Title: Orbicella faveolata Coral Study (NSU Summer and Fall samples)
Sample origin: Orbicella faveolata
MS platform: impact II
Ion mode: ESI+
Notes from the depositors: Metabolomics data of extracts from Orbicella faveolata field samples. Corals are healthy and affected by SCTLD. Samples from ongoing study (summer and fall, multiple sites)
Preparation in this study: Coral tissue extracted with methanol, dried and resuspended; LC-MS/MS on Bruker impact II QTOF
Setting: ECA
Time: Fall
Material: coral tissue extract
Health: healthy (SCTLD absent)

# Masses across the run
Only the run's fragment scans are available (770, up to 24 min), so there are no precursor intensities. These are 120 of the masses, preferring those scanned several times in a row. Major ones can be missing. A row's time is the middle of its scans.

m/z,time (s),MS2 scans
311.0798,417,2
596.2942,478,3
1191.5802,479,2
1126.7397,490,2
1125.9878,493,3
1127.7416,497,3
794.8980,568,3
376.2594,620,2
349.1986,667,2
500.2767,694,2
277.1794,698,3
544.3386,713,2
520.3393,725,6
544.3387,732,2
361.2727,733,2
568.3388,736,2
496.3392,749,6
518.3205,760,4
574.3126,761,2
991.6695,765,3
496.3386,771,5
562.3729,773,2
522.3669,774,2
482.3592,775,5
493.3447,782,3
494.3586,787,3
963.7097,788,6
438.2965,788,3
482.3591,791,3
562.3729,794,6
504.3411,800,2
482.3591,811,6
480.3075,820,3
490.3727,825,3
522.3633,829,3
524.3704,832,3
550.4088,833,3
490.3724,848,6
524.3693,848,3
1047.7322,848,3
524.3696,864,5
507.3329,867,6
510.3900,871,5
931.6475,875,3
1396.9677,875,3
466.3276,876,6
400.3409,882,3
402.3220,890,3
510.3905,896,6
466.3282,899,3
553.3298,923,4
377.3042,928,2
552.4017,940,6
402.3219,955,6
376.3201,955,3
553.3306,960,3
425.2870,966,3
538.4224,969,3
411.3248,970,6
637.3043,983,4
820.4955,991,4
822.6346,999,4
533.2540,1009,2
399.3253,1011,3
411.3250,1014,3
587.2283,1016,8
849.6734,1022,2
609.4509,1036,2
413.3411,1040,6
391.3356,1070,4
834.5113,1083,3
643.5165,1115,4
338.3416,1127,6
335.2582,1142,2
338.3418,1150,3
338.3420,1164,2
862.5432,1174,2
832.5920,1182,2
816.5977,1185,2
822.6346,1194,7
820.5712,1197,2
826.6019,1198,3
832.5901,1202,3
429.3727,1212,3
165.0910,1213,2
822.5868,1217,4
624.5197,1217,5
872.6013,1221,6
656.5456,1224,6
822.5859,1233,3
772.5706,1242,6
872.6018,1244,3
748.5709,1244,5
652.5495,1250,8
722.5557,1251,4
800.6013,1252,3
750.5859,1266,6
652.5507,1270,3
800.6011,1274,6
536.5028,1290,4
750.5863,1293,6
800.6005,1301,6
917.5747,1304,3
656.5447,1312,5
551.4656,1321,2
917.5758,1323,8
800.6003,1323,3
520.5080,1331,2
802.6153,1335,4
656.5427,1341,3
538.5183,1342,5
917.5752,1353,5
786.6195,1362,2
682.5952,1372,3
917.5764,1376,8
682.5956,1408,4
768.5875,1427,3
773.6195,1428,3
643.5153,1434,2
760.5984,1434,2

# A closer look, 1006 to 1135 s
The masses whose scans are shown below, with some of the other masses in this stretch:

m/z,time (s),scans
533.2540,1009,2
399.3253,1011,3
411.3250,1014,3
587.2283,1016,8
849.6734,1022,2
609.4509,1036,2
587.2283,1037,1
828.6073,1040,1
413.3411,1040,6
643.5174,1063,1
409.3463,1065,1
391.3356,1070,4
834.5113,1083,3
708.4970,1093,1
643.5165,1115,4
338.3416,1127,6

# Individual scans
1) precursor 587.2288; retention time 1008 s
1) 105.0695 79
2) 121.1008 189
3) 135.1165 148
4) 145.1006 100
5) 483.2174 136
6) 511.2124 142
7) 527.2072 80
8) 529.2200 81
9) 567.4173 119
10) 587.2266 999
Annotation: Ion formula probably C25H40NaO14+. A better scan would help confirm this. (p = 0.80).
Assigned peaks: 105.0695 C8H9+; 121.1008 C9H13+; 135.1165 C10H15+; 145.1006 C11H13+; 483.2174 C22H36NaO10+; 511.2124 C23H36NaO11+; 527.2072 C23H36NaO12+; 587.2266 precursor

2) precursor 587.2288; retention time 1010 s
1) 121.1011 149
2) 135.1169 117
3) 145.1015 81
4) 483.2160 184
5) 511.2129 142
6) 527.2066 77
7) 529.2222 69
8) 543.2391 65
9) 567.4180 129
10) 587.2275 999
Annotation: Ion formula probably C25H40NaO14+. A better scan would help confirm this. (p = 0.79).
Assigned peaks: 121.1011 C9H13+; 135.1169 C10H15+; 145.1015 C11H13+; 511.2129 C23H36NaO11+; 527.2066 C23H36NaO12+; 529.2222 C23H38NaO12+; 543.2391 C24H40NaO12+; 587.2275 precursor

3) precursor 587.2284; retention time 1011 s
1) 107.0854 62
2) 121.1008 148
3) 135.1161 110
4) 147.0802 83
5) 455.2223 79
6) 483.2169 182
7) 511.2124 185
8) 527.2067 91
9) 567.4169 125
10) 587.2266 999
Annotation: Ion formula probably C25H40NaO14+. A better scan would help confirm this. (p = 0.76).
Assigned peaks: 107.0854 C8H11+; 121.1008 C9H13+; 135.1161 C10H15+; 147.0802 C10H11O+; 455.2223 C21H36NaO9+; 483.2169 C22H36NaO10+; 511.2124 C23H36NaO11+; 527.2067 C23H36NaO12+; 587.2266 precursor

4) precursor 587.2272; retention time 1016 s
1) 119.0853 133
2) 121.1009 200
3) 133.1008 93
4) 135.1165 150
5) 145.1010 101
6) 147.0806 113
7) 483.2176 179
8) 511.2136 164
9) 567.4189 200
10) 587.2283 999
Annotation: Ion formula probably C25H40NaO14+. A better scan would help confirm this. (p = 0.66).
Assigned peaks: 119.0853 C9H11+; 121.1009 C9H13+; 133.1008 C10H13+; 135.1165 C10H15+; 145.1010 C11H13+; 147.0806 C10H11O+; 483.2176 C22H36NaO10+; 587.2283 precursor

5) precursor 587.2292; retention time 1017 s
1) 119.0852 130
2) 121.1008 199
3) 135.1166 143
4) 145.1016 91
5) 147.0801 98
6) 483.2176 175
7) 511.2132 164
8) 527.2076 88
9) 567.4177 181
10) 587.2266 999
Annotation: Ion formula probably C35H31N4O5+. A better scan would help confirm this. (p = 0.54).
Assigned peaks: 119.0852 C9H11+; 121.1008 C9H13+; 135.1166 C10H15+; 145.1016 C11H13+; 147.0801 C10H11O+; 511.2132 C33H27N4O2+; 527.2076 C33H27N4O3+; 587.2266 precursor
Ranked candidates for C35H30N4O5 [M+H]+: C=CC1=C(C)c2cc3[nH]c(c(C=CC(=O)O)c3C)c3c4nc(cc5[nH]c(cc1n2)c(C)c5C=C)C(C)=C4C(=O)C3C(=O)OC, p=0.20; none of these, p=0.80

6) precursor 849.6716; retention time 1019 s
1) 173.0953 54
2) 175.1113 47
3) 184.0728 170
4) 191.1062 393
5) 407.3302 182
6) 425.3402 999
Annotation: Ion formula probably C58H89O4+. (p = 0.75).
Assigned peaks: 173.0953 C12H13O+; 175.1113 C12H15O+; 191.1062 C12H15O2+; 407.3302 C29H43O+; 425.3402 C29H45O2+

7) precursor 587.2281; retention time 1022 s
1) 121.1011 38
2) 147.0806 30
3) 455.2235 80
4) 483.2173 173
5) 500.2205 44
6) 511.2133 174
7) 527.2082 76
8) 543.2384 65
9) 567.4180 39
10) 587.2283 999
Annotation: Ion formula probably C35H31N4O5+. A better scan would help confirm this. (p = 0.70).
Assigned peaks: 121.1011 C9H13+; 147.0806 C10H11O+; 500.2205 C34H30NO3+; 511.2133 C33H27N4O2+; 527.2082 C33H27N4O3+; 543.2384 C34H31N4O3+; 587.2283 precursor
Ranked candidates for C35H30N4O5 [M+H]+: C=CC1=C(C)c2cc3[nH]c(c(C=CC(=O)O)c3C)c3c4nc(cc5[nH]c(cc1n2)c(C)c5C=C)C(C)=C4C(=O)C3C(=O)OC, p=0.27; none of these, p=0.73

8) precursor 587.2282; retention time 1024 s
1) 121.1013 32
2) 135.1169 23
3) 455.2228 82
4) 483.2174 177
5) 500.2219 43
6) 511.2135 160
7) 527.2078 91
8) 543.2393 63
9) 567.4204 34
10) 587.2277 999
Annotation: Ion formula probably C35H31N4O5+. A better scan would help confirm this. (p = 0.70).
Assigned peaks: 121.1013 C9H13+; 135.1169 C10H15+; 500.2219 C34H30NO3+; 511.2135 C33H27N4O2+; 527.2078 C33H27N4O3+; 543.2393 C34H31N4O3+; 587.2277 precursor
Ranked candidates for C35H30N4O5 [M+H]+: C=CC1=C(C)c2cc3[nH]c(c(C=CC(=O)O)c3C)c3c4nc(cc5[nH]c(cc1n2)c(C)c5C=C)C(C)=C4C(=O)C3C(=O)OC, p=0.27; none of these, p=0.73

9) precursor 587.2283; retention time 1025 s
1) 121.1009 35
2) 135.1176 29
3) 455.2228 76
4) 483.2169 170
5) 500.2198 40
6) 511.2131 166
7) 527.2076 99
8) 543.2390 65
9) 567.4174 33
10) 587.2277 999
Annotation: Ion formula probably C35H31N4O5+. A better scan would help confirm this. (p = 0.72).
Assigned peaks: 121.1009 C9H13+; 500.2198 C34H30NO3+; 511.2131 C33H27N4O2+; 527.2076 C33H27N4O3+; 543.2390 C34H31N4O3+; 587.2277 precursor
Ranked candidates for C35H30N4O5 [M+H]+: C=CC1=C(C)c2cc3[nH]c(c(C=CC(=O)O)c3C)c3c4nc(cc5[nH]c(cc1n2)c(C)c5C=C)C(C)=C4C(=O)C3C(=O)OC, p=0.27; none of these, p=0.73

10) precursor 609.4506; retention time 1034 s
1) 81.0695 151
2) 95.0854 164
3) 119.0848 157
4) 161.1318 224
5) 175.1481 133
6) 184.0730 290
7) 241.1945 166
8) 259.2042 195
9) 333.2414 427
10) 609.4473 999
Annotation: Ranked ion formulas (unconfirmed): C39H61O5+ 0.79. Top candidate: [M+H]+ of C39H60O5. Assuming C39H61O5+: fragments: 333.2414 C21H33O3+, 259.2042 C18H27O+, 241.1945 C18H25+, 175.1481 C13H19+, 161.1318 C12H17+, 119.0848 C9H11+, 95.0854 C7H11+, 81.0695 C6H9+.

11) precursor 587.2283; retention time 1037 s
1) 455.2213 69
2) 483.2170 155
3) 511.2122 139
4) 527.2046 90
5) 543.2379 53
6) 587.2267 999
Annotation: Ion formula probably C25H40NaO14+. A better scan would help confirm this. (p = 0.74).
Assigned peaks: 483.2170 C22H36NaO10+; 511.2122 C23H36NaO11+; 543.2379 C24H40NaO12+; 587.2267 precursor

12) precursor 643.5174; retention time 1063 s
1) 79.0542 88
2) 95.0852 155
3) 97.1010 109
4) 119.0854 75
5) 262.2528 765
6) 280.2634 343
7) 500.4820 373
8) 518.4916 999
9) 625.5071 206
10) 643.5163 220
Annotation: Likely formula C36H71N2O5P ([M+H]+, ion C36H72N2O5P+). (p = 0.73).
Assigned peaks: 79.0542 C6H7+; 95.0852 C7H11+; 97.1010 C7H13+; 119.0854 C9H11+; 262.2528 C18H32N+; 280.2634 C18H34NO+; 500.4820 C34H62NO+; 518.4916 C34H64NO2+; 625.5071 C36H70N2O4P+; 643.5163 precursor
Ranked candidates for C36H71N2O5P [M+H]+: CCCCCCCCCC=CCCC=CC(O)C(COP(=O)(O)CCN)NC(=O)CCCCCCCCCCCCCCC, p=0.57; none of these, p=0.43

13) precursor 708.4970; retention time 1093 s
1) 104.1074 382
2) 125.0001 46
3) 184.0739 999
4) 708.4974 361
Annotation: Ion formula probably C40H71NO7P+. A better scan would help confirm this.

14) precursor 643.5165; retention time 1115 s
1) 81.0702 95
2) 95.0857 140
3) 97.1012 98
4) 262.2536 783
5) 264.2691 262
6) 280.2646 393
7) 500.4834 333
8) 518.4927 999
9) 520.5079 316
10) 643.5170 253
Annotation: Likely formula C36H71N2O5P ([M+H]+, ion C36H72N2O5P+). (p = 0.82). Class: Sphingolipids.
Assigned peaks: 81.0702 C6H9+; 95.0857 C7H11+; 97.1012 C7H13+; 262.2536 C18H32N+; 264.2691 C18H34N+; 500.4834 C34H62NO+; 518.4927 C34H64NO2+; 520.5079 C34H66NO2+; 643.5170 precursor

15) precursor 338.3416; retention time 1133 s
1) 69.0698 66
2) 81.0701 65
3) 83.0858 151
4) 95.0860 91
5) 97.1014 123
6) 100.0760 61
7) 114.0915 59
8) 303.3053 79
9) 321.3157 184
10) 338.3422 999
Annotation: Likely formula C22H43NO ([M+H]+, ion C22H44NO+). (p = 0.95).
Assigned peaks: 69.0698 C5H9+; 81.0701 C6H9+; 83.0858 C6H11+; 95.0860 C7H11+; 97.1014 C7H13+; 100.0760 C5H10NO+; 114.0915 C6H12NO+; 303.3053 C22H39+; 321.3157 C22H41O+; 338.3422 precursor

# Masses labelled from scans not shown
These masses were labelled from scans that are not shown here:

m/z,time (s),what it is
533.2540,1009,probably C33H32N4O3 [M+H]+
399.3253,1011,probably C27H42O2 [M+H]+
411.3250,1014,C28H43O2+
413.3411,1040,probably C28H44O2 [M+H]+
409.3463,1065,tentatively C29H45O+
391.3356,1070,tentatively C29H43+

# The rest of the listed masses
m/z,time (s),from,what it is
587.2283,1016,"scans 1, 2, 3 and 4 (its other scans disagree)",tentatively C25H40NaO14+
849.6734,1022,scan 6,tentatively C58H89O4+
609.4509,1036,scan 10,unknown
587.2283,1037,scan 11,tentatively C25H40NaO14+
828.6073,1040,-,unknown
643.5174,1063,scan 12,probably C36H71N2O5P [M+H]+
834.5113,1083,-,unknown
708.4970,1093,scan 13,tentatively C40H71NO7P+
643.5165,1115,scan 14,probably C36H71N2O5P [M+H]+
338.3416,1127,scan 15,probably C22H43NO [M+H]+